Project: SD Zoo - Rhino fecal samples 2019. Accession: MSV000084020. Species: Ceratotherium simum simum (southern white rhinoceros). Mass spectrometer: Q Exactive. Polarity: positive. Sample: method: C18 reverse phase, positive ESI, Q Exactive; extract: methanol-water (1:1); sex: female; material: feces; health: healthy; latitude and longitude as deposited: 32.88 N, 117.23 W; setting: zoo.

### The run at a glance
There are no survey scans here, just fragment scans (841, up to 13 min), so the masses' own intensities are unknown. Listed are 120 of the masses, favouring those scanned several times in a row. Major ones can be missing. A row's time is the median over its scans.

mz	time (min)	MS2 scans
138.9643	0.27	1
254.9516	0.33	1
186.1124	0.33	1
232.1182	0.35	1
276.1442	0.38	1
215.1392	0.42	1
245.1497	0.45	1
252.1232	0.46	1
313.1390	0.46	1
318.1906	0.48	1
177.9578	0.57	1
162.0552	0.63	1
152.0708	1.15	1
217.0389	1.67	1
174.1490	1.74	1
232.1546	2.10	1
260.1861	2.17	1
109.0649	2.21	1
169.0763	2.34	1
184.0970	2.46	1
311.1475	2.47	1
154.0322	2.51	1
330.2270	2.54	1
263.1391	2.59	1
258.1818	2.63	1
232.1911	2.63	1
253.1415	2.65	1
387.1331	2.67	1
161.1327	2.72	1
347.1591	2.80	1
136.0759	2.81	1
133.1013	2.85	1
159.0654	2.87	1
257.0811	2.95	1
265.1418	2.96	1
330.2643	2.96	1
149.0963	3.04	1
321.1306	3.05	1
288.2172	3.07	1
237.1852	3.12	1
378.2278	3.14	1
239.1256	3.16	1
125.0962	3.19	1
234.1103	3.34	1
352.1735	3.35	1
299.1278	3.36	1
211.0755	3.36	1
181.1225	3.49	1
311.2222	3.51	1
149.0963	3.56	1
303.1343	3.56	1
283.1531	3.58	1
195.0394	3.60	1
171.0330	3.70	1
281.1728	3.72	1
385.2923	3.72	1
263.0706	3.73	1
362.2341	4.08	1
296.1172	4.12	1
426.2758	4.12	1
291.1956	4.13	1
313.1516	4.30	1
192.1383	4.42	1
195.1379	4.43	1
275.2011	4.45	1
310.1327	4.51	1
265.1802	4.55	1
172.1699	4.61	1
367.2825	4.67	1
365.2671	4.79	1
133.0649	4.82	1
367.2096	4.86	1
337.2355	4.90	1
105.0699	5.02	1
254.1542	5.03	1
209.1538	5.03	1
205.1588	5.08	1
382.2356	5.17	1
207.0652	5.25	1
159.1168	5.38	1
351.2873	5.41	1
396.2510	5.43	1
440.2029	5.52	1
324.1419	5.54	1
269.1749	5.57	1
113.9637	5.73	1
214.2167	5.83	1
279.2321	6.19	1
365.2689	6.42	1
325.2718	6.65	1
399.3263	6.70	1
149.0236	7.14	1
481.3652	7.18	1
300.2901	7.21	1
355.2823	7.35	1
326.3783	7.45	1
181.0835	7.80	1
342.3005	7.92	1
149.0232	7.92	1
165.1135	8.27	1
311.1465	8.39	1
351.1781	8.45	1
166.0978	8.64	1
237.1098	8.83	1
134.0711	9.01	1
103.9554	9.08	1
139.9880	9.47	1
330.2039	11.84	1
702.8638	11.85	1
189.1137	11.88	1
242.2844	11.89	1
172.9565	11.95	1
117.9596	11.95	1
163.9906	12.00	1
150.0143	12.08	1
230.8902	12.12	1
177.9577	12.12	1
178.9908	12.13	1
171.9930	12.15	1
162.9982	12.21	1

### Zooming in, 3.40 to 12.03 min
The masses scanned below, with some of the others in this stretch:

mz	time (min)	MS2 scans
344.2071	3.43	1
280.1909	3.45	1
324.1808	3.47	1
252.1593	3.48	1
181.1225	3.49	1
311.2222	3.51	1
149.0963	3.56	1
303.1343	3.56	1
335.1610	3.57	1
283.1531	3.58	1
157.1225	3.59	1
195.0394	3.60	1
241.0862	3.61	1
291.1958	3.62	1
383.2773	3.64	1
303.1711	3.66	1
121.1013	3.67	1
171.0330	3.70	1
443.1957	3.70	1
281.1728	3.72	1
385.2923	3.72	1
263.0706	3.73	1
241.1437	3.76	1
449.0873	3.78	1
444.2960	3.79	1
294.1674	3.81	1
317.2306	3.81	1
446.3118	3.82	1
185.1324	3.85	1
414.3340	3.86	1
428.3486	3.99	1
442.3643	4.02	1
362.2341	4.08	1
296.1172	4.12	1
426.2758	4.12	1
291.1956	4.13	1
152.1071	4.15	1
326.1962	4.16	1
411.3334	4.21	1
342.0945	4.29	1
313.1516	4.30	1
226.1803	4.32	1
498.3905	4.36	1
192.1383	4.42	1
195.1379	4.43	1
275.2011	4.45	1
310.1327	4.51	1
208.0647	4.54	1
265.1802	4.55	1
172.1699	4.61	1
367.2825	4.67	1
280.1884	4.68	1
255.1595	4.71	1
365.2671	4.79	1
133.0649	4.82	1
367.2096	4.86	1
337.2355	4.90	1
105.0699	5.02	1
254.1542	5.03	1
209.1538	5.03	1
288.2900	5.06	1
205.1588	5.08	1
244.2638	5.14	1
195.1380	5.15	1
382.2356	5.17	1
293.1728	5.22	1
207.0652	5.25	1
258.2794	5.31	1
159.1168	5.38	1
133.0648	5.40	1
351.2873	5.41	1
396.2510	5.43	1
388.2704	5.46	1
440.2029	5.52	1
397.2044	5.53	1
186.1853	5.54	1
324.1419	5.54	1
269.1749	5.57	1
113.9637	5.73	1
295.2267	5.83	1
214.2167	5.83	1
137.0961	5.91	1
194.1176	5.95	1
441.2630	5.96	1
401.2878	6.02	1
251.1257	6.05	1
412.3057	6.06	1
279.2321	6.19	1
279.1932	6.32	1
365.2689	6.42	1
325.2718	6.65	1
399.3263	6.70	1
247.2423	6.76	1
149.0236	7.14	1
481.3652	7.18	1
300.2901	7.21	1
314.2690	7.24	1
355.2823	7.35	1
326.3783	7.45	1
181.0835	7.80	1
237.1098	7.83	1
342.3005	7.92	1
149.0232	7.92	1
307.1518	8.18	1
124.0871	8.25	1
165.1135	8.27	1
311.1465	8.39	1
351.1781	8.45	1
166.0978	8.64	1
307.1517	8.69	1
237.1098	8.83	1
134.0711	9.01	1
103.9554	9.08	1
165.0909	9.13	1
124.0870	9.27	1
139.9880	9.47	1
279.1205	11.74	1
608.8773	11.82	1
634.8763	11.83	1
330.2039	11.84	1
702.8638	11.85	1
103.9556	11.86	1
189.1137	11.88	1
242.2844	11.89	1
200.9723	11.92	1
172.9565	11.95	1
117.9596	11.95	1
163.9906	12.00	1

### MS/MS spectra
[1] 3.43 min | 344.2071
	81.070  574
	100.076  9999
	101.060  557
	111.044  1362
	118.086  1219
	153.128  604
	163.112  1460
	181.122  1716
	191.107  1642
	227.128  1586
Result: C17H30NO6+; most likely C17H29NO6 as [M+H]+. No structure assigned.
Assigned peaks:
- 227.128 = C12H19O4+
- 181.122 = C11H17O2+
- 163.112 = C11H15O+
- 153.128 = C10H17O+
- 118.086 = C5H12NO2+
- 111.044 = C6H7O2+
- 101.060 = C5H9O2+
- 100.076 = C5H10NO+
- 81.070 = C6H9+

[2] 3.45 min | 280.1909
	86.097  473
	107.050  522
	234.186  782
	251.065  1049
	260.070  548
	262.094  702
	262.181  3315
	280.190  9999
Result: Composition C16H26NO3+; not identified further.
Assigned peaks:
- 280.190 = C16H26NO3+ (precursor)
- 262.181 = C16H24NO2+
- 234.186 = C15H24NO+
- 107.050 = C7H7O+
- 86.097 = C5H12N+
Possible structures for C16H25NO3 [M+H]+ (probability):
- CC(C)C1C2C(=O)OC1C1(O)N(C)CC3CCC2C31C 0.13
- Serratezomine A, CC1CC2OC(=O)CC(C1O)C21CCCN2CCCC21 0.04
- CC1CC2CC34C(O)CCCN3CCCC2(O)C(=O)C14 0.03
- other 0.80

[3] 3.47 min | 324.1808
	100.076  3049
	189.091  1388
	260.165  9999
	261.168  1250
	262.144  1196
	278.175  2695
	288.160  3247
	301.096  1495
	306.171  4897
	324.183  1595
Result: Composition C17H26NO5+; not identified further.
Assigned peaks:
- 324.183 = C17H26NO5+ (precursor)
- 306.171 = C17H24NO4+
- 288.160 = C17H22NO3+
- 278.175 = C16H24NO3+
- 262.144 = C15H20NO3+
- 260.165 = C16H22NO2+
- 189.091 = C12H13O2+
- 100.076 = C5H10NO+

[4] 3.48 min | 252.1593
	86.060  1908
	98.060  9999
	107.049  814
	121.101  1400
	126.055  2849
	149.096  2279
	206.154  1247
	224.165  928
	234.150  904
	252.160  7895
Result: Composition C14H22NO3+; not identified further.
Assigned peaks:
- 252.160 = C14H22NO3+ (precursor)
- 234.150 = C14H20NO2+
- 224.165 = C13H22NO2+
- 206.154 = C13H20NO+
- 149.096 = C10H13O+
- 126.055 = C6H8NO2+
- 121.101 = C9H13+
- 107.049 = C7H7O+
- 98.060 = C5H8NO+
- 86.060 = C4H8NO+

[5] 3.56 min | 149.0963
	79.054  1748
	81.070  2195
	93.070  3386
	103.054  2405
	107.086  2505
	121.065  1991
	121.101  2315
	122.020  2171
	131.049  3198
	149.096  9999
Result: Composition C10H13O+; not identified further.
Assigned peaks:
- 149.096 = C10H13O+ (precursor)
- 121.101 = C9H13+
- 121.065 = C8H9O+
- 107.086 = C8H11+
- 103.054 = C8H7+
- 93.070 = C7H9+
- 81.070 = C6H9+
- 79.054 = C6H7+

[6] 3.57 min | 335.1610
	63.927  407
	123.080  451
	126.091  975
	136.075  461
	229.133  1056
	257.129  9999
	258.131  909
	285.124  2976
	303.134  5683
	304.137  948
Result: C17H23N2O5+; most likely C17H22N2O5 as [M+H]+. No structure assigned.
Assigned peaks:
- 303.134 = C16H19N2O4+
- 285.124 = C16H17N2O3+
- 257.129 = C15H17N2O2+
- 136.075 = C8H10NO+
- 126.091 = C7H12NO+
- 123.080 = C8H11O+

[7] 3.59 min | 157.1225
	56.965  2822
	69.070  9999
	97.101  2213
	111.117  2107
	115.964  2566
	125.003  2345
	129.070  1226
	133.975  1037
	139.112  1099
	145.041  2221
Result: C9H17O2+; most likely C9H16O2 as [M+H]+. No structure assigned.
Assigned peaks:
- 139.112 = C9H15O+
- 111.117 = C8H15+
- 97.101 = C7H13+
- 69.070 = C5H9+

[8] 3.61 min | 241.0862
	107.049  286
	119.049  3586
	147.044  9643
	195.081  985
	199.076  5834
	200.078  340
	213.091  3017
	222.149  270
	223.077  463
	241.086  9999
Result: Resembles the [M+H]+ spectrum of a known compound (O=C1CCc2ccc(O)cc2O1, m/z 165.0546); the precursor differs by +C6H4. That gives C15H12O3 ([M+H]+). The scaffold is a hypothesis.
Assigned peaks:
- 241.086 = C15H13O3+ (precursor)
- 223.077 = C15H11O2+
- 213.091 = C14H13O2+
- 199.076 = C13H11O2+
- 195.081 = C14H11O+
- 147.044 = C9H7O2+
- 119.049 = C8H7O+

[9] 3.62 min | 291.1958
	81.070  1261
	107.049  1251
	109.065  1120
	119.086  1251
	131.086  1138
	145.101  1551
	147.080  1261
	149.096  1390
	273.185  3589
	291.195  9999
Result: Level 3: related to the [M+H-H2O]+ ion of Prostaglandin A1, CCCCCC(O)C=CC1C=CC(=O)C1CCCCCCC(=O)O, with -C2H4 (-28.0313 Da). Ion formula C18H27O3+. Treat the relationship as a lead only.
Assigned peaks:
- 291.195 = C18H27O3+ (precursor)
- 273.185 = C18H25O2+
- 147.080 = C10H11O+
- 145.101 = C11H13+
- 131.086 = C10H11+
- 119.086 = C9H11+
- 109.065 = C7H9O+
- 107.049 = C7H7O+
- 81.070 = C6H9+

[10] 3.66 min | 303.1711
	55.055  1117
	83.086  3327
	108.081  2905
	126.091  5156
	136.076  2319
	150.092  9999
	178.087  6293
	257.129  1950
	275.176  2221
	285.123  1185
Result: Composition C17H23N2O3+; not identified further.
Assigned peaks:
- 275.176 = C16H23N2O2+
- 257.129 = C15H17N2O2+
- 178.087 = C10H12NO2+
- 150.092 = C9H12NO+
- 136.076 = C8H10NO+
- 126.091 = C7H12NO+
- 108.081 = C7H10N+
- 83.086 = C6H11+
- 55.055 = C4H7+

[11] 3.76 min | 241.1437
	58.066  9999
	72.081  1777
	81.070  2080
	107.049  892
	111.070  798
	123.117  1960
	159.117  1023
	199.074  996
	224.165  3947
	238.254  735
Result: Best ion formula, uncertain: C13H21O4+. The call may need more than this one scan. Much of the strong signal is not assigned to this ion.

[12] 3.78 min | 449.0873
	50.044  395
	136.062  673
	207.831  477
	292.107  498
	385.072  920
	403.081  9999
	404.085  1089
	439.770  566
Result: C24H17O9+; most likely C24H16O9 as [M+H]+. No structure assigned.
Assigned peaks:
- 403.081 = C23H15O7+
- 385.072 = C23H13O6+
Possible structures for C24H16O9 [M+H]+ (probability):
- CC(C(=O)O)c1c(O)cc2c(c1C(=O)O)C1(OC(=O)c3ccccc31)c1ccc(O)cc1O2 0.04
- 11-O-Demethyl-6-deoxypradinone I, Cc1cc2c(c(O)c1C(=O)O)-c1c(cc3c(c1O)C(=O)c1cc(O)cc(O)c1C3=O)CC2O 0.04
- CC(C(=O)O)c1ccc2c(c1C(=O)O)C(=O)OC21c2ccc(O)cc2Oc2cc(O)ccc21 0.04
- other 0.88

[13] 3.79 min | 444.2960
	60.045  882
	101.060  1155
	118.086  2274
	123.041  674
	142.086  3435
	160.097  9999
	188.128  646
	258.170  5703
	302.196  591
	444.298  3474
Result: Best ion formula, uncertain: C23H42NO7+.
Assigned peaks:
- 444.298 = C23H42NO7+ (precursor)
- 302.196 = C15H28NO5+
- 258.170 = C13H24NO4+
- 188.128 = C9H18NO3+
- 160.097 = C7H14NO3+
- 142.086 = C7H12NO2+
- 118.086 = C5H12NO2+
- 101.060 = C5H9O2+
- 60.045 = C2H6NO+

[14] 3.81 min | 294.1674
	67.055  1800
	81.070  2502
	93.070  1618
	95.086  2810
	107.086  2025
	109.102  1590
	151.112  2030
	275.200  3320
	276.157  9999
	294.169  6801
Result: Precursor loses H2O to 276.157. Fragments with one fitting formula: 151.112 C10H15O+, 109.102 C8H13+, 107.086 C8H11+, 95.086 C7H11+, 93.070 C7H9+, 81.070 C6H9+, 67.055 C5H7+.

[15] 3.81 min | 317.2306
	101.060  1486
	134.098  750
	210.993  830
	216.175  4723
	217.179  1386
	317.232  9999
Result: C20H30NO2+; most likely C20H29NO2 as [M+H]+. No structure assigned. What was isolated is the M+1 isotope of that ion.

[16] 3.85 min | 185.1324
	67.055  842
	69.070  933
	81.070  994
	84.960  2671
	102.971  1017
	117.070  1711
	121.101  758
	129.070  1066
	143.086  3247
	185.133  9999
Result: Composition C14H17+; not identified further.
Assigned peaks:
- 185.133 = C14H17+ (precursor)
- 143.086 = C11H11+
- 129.070 = C10H9+
- 121.101 = C9H13+
- 117.070 = C9H9+
- 81.070 = C6H9+
- 69.070 = C5H9+
- 67.055 = C5H7+

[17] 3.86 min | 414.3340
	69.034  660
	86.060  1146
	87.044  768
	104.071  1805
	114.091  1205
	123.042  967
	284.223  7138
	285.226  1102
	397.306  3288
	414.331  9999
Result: Precursor loses NH3 to 397.306. Formula candidates: C22H44N3O4+, score 0.87. Top candidate: [M+H]+ of C22H43N3O4. Assuming C22H44N3O4+: fragments: 397.306 C22H41N2O4+, 284.223 C16H30NO3+, 114.091 C6H12NO+, 104.071 C4H10NO2+, 87.044 C4H7O2+, 86.060 C4H8NO+, 69.034 C4H5O+.

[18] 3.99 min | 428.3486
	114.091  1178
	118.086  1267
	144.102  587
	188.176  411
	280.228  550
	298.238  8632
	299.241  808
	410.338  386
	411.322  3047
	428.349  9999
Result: Best ion formula, uncertain: C23H46N3O4+.
Assigned peaks:
- 428.349 = C23H46N3O4+ (precursor)
- 411.322 = C23H43N2O4+
- 410.338 = C23H44N3O3+
- 298.238 = C17H32NO3+
- 280.228 = C17H30NO2+
- 188.176 = C9H22N3O+
- 144.102 = C7H14NO2+
- 118.086 = C5H12NO2+
- 114.091 = C6H12NO+
Possible structures for C23H45N3O4 [M+H]+ (probability):
- CC(=O)NCCCCNCCCNC(=O)CCCCCCCCCCCCC(=O)O (in silico) 0.18
- other 0.82

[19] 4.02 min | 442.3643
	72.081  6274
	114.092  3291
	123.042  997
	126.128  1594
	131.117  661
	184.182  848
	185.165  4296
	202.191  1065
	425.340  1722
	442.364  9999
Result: Best ion formula, uncertain: C24H48N3O4+.
Assigned peaks:
- 442.364 = C24H48N3O4+ (precursor)
- 202.191 = C10H24N3O+
- 185.165 = C10H21N2O+
- 184.182 = C10H22N3+
- 131.117 = C6H15N2O+
- 126.128 = C8H16N+
- 123.042 = C5H5N3O+•
- 114.092 = C6H12NO+
- 72.081 = C4H10N+
Possible structures for C24H44N2O4 [M+NH4]+ (probability):
- suxemerid, CN1C(C)(C)CC(OC(=O)CCC(=O)OC2CC(C)(C)N(C)C(C)(C)C2)CC1(C)C 0.13
- other 0.87

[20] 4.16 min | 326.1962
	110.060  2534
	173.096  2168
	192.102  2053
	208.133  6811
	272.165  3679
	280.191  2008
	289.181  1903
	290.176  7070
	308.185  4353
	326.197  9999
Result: Composition C17H28NO5+; not identified further.
Assigned peaks:
- 326.197 = C17H28NO5+ (precursor)
- 308.185 = C17H26NO4+
- 290.176 = C17H24NO3+
- 280.191 = C16H26NO3+
- 272.165 = C17H22NO2+
- 208.133 = C12H18NO2+
- 192.102 = C11H14NO2+
- 173.096 = C12H13O+
- 110.060 = C6H8NO+

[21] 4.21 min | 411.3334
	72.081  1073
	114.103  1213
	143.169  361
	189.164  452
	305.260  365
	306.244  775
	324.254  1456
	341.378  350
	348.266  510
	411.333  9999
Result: Composition C22H43N4O3+; not identified further.
Assigned peaks:
- 411.333 = C22H43N4O3+ (precursor)
- 348.266 = C20H34N3O2+
- 324.254 = C19H34NO3+
- 306.244 = C19H32NO2+
- 305.260 = C19H33N2O+
- 189.164 = C14H21+
- 114.103 = C5H12N3+
- 72.081 = C4H10N+

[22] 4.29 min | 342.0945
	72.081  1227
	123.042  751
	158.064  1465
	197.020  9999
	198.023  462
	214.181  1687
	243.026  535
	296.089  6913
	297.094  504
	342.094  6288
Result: C14H20N3O3S2+; most likely C14H19N3O3S2 as [M+H]+. No structure assigned. Class: Carboxylic acids and derivatives.
Assigned peaks:
- 342.094 = C14H20N3O3S2+ (precursor)
- 296.089 = C13H18N3OS2+
- 243.026 = C9H11N2O2S2+
- 197.020 = C8H9N2S2+
- 158.064 = C7H12NOS+
- 72.081 = C4H10N+
Possible structures for C14H19N3O3S2 [M+H]+ (probability):
- CCc1nc(C2=NC(C(=O)NC(C(=O)O)C(C)C)CS2)cs1 (in silico) 0.11
- other 0.89

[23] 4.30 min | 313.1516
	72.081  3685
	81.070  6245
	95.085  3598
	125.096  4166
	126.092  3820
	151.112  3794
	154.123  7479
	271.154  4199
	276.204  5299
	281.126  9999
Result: Best ion formula, uncertain: C16H22N2NaO3+. A better scan would help confirm this.
Assigned peaks:
- 281.126 = C15H18N2NaO2+
- 271.154 = C15H22NNaO2+•
- 154.123 = C9H16NO+
- 151.112 = C10H15O+
- 126.092 = C7H12NO+
- 125.096 = C8H13O+
- 95.085 = C7H11+
- 81.070 = C6H9+
- 72.081 = C4H10N+

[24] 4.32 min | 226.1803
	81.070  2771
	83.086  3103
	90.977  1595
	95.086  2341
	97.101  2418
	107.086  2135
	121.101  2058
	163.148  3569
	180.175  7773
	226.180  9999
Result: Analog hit: FA 13:1;O2 | [M+H-H2O]+ | delta -0.9840 | +HN -O. Ion formula C13H24NO2+. Reads as O replaced by NH (such as acid to amide). The link is tentative.
Assigned peaks:
- 226.180 = C13H24NO2+ (precursor)
- 180.175 = C12H22N+
- 163.148 = C12H19+
- 121.101 = C9H13+
- 107.086 = C8H11+
- 97.101 = C7H13+
- 95.086 = C7H11+
- 83.086 = C6H11+
- 81.070 = C6H9+

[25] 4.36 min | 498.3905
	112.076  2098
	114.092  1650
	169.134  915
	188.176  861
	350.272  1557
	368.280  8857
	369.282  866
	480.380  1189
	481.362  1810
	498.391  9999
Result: C27H52N3O5+; most likely C27H51N3O5 as [M+H]+. No structure assigned.
Assigned peaks:
- 498.391 = C27H52N3O5+ (precursor)
- 480.380 = C27H50N3O4+
- 368.280 = C21H38NO4+
- 350.272 = C24H34N2+•
- 188.176 = C9H22N3O+
- 169.134 = C9H17N2O+
- 114.092 = C6H12NO+
- 112.076 = C6H10NO+

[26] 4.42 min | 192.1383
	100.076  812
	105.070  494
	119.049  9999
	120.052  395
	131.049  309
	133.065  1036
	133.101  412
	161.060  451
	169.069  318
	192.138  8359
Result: Composition C12H18NO+; not identified further.
Assigned peaks:
- 192.138 = C12H18NO+ (precursor)
- 133.101 = C10H13+
- 133.065 = C9H9O+
- 119.049 = C8H7O+
- 105.070 = C8H9+
- 100.076 = C5H10NO+

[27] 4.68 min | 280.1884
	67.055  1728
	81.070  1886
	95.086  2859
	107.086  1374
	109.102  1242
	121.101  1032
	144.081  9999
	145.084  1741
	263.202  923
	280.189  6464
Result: Fragments with one fitting formula: 109.102 C8H13+, 95.086 C7H11+, 81.070 C6H9+, 67.055 C5H7+. Formula candidates: C14H27NNaO3+, score 0.08.

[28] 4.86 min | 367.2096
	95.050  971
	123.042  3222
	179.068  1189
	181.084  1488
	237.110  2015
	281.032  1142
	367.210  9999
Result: C18H32NaO6+; most likely C18H32O6 as [M+Na]+. No structure assigned.
Assigned peaks:
- 367.210 = C18H32NaO6+ (precursor)
- 237.110 = C11H18NaO4+
- 181.084 = C8H14NaO3+
- 179.068 = C8H12NaO3+
- 123.042 = C5H8NaO2+
- 95.050 = C6H7O+

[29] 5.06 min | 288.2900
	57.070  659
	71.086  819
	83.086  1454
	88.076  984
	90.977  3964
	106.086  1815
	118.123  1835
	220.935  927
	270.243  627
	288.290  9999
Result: Composition C17H38NO2+; not identified further.
Assigned peaks:
- 288.290 = C17H38NO2+ (precursor)
- 83.086 = C6H11+
- 71.086 = C5H11+
- 57.070 = C4H9+

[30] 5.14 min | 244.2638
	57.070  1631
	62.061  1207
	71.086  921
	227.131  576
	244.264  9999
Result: C15H34NO+; most likely C15H33NO as [M+H]+. No structure assigned.
Assigned peaks:
- 244.264 = C15H34NO+ (precursor)
- 71.086 = C5H11+
- 62.061 = C2H8NO+
- 57.070 = C4H9+
Possible structures for C15H33NO [M+H]+ (probability):
- 2-(11-methyldodecylamino)ethanol, CC(C)CCCCCCCCCCNCCO 0.14
- 2-(tridecan-2-ylamino)ethanol, CCCCCCCCCCCC(C)NCCO 0.09
- 2-(11-methyldodecoxy)ethanamine, CC(C)CCCCCCCCCCOCCN 0.06
- laurixamine, CCCCCCCCCCCCOCCCN 0.06
- other 0.65

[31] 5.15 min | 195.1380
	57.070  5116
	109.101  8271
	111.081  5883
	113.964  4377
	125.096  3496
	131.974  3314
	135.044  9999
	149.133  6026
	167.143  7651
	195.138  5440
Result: Composition C12H19O2+; not identified further.
Assigned peaks:
- 195.138 = C12H19O2+ (precursor)
- 167.143 = C11H19O+
- 149.133 = C11H17+
- 125.096 = C8H13O+
- 111.081 = C7H11O+
- 109.101 = C8H13+
- 57.070 = C4H9+

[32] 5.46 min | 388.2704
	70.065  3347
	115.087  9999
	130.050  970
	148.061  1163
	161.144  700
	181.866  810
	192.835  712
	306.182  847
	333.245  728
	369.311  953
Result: Composition C20H38NO6+; not identified further. A better scan would help confirm this. Much of the strong signal is not assigned to this ion.

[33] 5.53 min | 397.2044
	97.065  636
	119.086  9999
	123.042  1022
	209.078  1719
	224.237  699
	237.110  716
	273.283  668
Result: Fragments with one fitting formula: 119.086 C9H11+, 97.065 C6H9O+.

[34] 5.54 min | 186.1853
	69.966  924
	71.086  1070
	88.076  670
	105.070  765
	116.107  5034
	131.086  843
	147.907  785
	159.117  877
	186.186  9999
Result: C11H24NO+; most likely C11H23NO as [M+H]+. No structure assigned. A better scan would help confirm this.
Assigned peaks:
- 186.186 = C11H24NO+ (precursor)
- 116.107 = C6H14NO+
- 88.076 = C4H10NO+
- 71.086 = C5H11+
Possible structures for C11H23NO [M+H]+ (probability):
- N-[(2S)-2-methylbutyl]hexanamide, CCCCCC(=O)NCC(C)CC 0.25
- N-pentylhexanamide, CCCCCNC(=O)CCCCC 0.03
- other 0.72

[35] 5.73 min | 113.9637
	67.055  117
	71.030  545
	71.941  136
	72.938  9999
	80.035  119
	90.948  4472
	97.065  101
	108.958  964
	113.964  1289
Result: Likely iron adduct ion: FeC2H4NO+.

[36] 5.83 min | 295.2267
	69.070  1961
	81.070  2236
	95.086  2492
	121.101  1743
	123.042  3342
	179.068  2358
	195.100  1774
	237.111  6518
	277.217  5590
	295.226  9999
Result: Composition C18H31O3+; not identified further.
Assigned peaks:
- 295.226 = C18H31O3+ (precursor)
- 277.217 = C18H29O2+
- 121.101 = C9H13+
- 95.086 = C7H11+
- 81.070 = C6H9+
- 69.070 = C5H9+

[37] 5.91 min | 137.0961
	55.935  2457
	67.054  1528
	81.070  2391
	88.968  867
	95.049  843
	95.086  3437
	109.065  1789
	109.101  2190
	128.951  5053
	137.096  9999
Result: Composition C9H13O+; not identified further.
Assigned peaks:
- 137.096 = C9H13O+ (precursor)
- 109.101 = C8H13+
- 109.065 = C7H9O+
- 95.086 = C7H11+
- 95.049 = C6H7O+
- 81.070 = C6H9+
- 67.054 = C5H7+

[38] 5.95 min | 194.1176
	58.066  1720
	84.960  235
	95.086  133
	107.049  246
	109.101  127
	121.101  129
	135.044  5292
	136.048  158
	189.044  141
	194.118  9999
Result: [M]+ of C11H16NO2; best candidate, uncertain: (4-carboxyphenyl)methyl-trimethylazanium, C[N+](C)(C)Cc1ccc(C(=O)O)cc1.
Assigned peaks:
- 194.118 = C11H16NO2+ (precursor)
- 135.044 = C8H7O2+
- 107.049 = C7H7O+
- 58.066 = C3H8N+
Possible structures for C11H16NO2 [M]+ (probability):
- (4-carboxyphenyl)methyl-trimethylazanium, C[N+](C)(C)Cc1ccc(C(=O)O)cc1 0.57
- (3-carboxyphenyl)methyl-trimethylazanium, C[N+](C)(C)Cc1cccc(C(=O)O)c1 0.06
- other 0.37

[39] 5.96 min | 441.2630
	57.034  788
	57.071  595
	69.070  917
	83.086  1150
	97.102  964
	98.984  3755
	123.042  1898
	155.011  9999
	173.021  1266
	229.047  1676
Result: Tentatively the lipid LPG O-14:1 (C20H41O8P, [M+H]+).
Assigned peaks:
- 229.047 = C6H14O7P+
- 173.021 = C3H10O6P+
- 155.011 = C3H8O5P+
- 98.984 = H4O4P+
- 97.102 = C7H13+
- 83.086 = C6H11+
- 69.070 = C5H9+
- 57.071 = C4H9+
- 57.034 = C3H5O+

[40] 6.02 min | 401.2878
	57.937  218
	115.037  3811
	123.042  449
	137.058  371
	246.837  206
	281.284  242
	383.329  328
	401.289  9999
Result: Best ion formula, uncertain: C20H42NaO6+.
Assigned peaks:
- 401.289 = C20H42NaO6+ (precursor)
- 281.284 = C19H37O+
- 115.037 = C3H8NaO3+

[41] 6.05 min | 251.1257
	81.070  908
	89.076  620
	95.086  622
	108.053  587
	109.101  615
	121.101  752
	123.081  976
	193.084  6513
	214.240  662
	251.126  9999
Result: C12H20NaO4+; most likely C12H20O4 as [M+Na]+. No structure assigned.
Assigned peaks:
- 251.126 = C12H20NaO4+ (precursor)
- 193.084 = C9H14NaO3+
- 123.081 = C8H11O+
- 121.101 = C9H13+
- 109.101 = C8H13+
- 95.086 = C7H11+
- 81.070 = C6H9+

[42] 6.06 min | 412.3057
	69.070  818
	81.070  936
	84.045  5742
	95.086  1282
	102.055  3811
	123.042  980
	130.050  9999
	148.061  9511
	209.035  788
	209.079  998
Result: Tentatively the lipid FA 18:1 amide of glutamic acid (C23H41NO5, [M+H]+).
Assigned peaks:
- 148.061 = C5H10NO4+
- 130.050 = C5H8NO3+
- 102.055 = C4H8NO2+
- 95.086 = C7H11+
- 84.045 = C4H6NO+
- 81.070 = C6H9+
- 69.070 = C5H9+

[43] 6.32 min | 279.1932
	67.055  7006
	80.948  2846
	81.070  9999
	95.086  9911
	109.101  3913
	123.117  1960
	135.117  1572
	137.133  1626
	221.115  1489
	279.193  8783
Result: Best ion formula, uncertain: C15H28NaO3+.
Assigned peaks:
- 279.193 = C15H28NaO3+ (precursor)
- 221.115 = C11H18NaO3+
- 137.133 = C10H17+
- 135.117 = C10H15+
- 123.117 = C9H15+
- 109.101 = C8H13+
- 95.086 = C7H11+
- 81.070 = C6H9+
- 67.055 = C5H7+

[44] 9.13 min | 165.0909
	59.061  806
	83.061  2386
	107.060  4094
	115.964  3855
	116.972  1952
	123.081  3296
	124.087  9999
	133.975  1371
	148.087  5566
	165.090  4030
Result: C10H13O2+; most likely C10H12O2 as [M+H]+. No structure assigned.

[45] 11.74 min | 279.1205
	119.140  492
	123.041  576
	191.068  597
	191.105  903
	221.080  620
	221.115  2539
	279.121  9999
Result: C13H20NaO5+; most likely C13H20O5 as [M+Na]+. No structure assigned.
Assigned peaks:
- 279.121 = C13H20NaO5+ (precursor)
- 221.115 = C11H18NaO3+
- 191.105 = C10H16NaO2+
- 191.068 = C9H12NaO3+
- 123.041 = C5H8NaO2+

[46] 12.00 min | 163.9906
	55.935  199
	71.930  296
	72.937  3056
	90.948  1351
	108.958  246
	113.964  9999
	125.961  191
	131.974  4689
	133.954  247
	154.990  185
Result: Likely inorganic or metal-containing ion.

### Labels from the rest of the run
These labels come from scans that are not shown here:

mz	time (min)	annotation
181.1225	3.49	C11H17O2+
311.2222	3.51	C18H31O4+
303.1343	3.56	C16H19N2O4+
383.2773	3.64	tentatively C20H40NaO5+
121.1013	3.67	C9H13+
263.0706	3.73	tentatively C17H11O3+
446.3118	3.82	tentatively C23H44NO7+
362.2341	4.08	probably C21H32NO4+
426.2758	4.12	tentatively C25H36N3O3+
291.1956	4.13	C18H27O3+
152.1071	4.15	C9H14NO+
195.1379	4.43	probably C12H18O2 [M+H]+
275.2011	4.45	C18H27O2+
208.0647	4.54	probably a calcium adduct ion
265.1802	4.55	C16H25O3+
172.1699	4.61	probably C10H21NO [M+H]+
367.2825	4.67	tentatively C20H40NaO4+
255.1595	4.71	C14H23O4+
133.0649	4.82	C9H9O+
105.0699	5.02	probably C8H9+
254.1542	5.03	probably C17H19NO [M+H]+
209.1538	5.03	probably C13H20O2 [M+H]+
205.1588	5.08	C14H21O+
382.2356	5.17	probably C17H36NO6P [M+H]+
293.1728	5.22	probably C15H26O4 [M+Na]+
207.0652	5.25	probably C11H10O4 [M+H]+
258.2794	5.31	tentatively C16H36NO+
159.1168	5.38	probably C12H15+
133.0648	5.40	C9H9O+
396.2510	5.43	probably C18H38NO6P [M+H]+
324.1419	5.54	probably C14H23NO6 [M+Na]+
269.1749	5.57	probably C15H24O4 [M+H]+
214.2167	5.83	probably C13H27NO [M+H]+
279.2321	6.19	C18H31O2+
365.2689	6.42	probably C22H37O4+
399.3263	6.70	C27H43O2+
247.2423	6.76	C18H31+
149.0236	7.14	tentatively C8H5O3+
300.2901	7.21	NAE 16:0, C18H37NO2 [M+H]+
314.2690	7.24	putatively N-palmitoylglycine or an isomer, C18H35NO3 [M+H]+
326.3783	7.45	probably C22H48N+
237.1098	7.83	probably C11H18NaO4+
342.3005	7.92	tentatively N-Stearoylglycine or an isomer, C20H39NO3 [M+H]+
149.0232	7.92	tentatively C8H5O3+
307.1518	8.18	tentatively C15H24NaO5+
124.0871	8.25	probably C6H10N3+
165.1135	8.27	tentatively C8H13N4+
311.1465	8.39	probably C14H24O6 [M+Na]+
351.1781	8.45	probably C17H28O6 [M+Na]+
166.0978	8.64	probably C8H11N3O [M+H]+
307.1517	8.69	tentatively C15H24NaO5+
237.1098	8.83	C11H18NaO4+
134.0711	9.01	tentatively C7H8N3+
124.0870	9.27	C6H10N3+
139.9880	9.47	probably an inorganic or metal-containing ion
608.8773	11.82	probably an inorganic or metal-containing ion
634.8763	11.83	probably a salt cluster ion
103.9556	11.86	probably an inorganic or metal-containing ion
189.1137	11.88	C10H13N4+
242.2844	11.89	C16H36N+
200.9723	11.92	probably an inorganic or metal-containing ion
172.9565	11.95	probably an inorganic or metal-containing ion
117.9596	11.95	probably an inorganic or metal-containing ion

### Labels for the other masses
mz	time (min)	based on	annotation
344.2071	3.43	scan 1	probably C17H29NO6 [M+H]+
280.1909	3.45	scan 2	C16H26NO3+
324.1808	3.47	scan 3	C17H26NO5+
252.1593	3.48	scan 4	C14H22NO3+
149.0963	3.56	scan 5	C10H13O+
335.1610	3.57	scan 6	probably C17H22N2O5 [M+H]+
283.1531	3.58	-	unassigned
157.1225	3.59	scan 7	probably C9H16O2 [M+H]+
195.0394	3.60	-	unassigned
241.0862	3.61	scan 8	probably C15H12O3 [M+H]+
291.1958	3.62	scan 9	C18H27O3+
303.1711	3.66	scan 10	C17H23N2O3+
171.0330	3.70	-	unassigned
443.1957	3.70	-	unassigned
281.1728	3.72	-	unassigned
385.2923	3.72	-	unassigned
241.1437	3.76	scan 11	tentatively C13H21O4+ (the spectrum may be mixed)
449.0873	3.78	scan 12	probably C24H16O9 [M+H]+
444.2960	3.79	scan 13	tentatively C23H42NO7+
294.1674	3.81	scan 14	unassigned
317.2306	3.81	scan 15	perhaps an isotope peak of C20H30NO2+
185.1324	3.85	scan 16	C14H17+
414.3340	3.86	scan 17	unassigned
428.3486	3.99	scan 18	tentatively C23H46N3O4+
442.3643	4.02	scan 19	tentatively C24H48N3O4+
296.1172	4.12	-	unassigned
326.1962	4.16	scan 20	C17H28NO5+
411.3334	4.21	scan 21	C22H43N4O3+
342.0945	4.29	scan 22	probably C14H19N3O3S2 [M+H]+
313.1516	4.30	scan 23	tentatively C16H22N2NaO3+
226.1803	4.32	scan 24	C13H24NO2+
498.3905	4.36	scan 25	probably C27H51N3O5 [M+H]+
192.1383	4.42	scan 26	C12H18NO+
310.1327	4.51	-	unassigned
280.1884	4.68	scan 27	unassigned
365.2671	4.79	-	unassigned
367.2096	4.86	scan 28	probably C18H32O6 [M+Na]+
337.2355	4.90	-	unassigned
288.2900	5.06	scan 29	C17H38NO2+
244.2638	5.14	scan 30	probably C15H33NO [M+H]+
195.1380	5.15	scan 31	C12H19O2+
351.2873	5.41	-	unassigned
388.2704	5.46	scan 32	probably C20H38NO6+ (the spectrum may be mixed)
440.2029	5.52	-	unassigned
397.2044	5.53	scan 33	unassigned
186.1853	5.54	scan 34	probably C11H23NO [M+H]+
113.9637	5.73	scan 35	probably an iron adduct ion
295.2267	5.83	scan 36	C18H31O3+
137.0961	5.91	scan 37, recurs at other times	C9H13O+ (perhaps background, or a peak's tail)
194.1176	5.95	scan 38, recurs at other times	tentatively (4-carboxyphenyl)methyl-trimethylazanium, C11H16NO2 [M]+, usually a lab contaminant (perhaps background, or a peak's tail)
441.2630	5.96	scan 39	tentatively LPG O-14:1, C20H41O8P [M+H]+
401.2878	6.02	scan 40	tentatively C20H42NaO6+
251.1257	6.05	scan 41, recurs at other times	probably C12H20O4 [M+Na]+ (perhaps background, or a peak's tail)
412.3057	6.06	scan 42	tentatively FA 18:1 amide of glutamic acid, C23H41NO5 [M+H]+
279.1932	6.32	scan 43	tentatively C15H28NaO3+
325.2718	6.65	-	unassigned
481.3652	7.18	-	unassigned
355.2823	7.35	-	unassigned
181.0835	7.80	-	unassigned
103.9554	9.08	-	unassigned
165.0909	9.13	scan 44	probably C10H12O2 [M+H]+
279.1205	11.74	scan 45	probably C13H20O5 [M+Na]+
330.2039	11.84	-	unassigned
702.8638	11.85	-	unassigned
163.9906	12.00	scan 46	probably an inorganic or metal-containing ion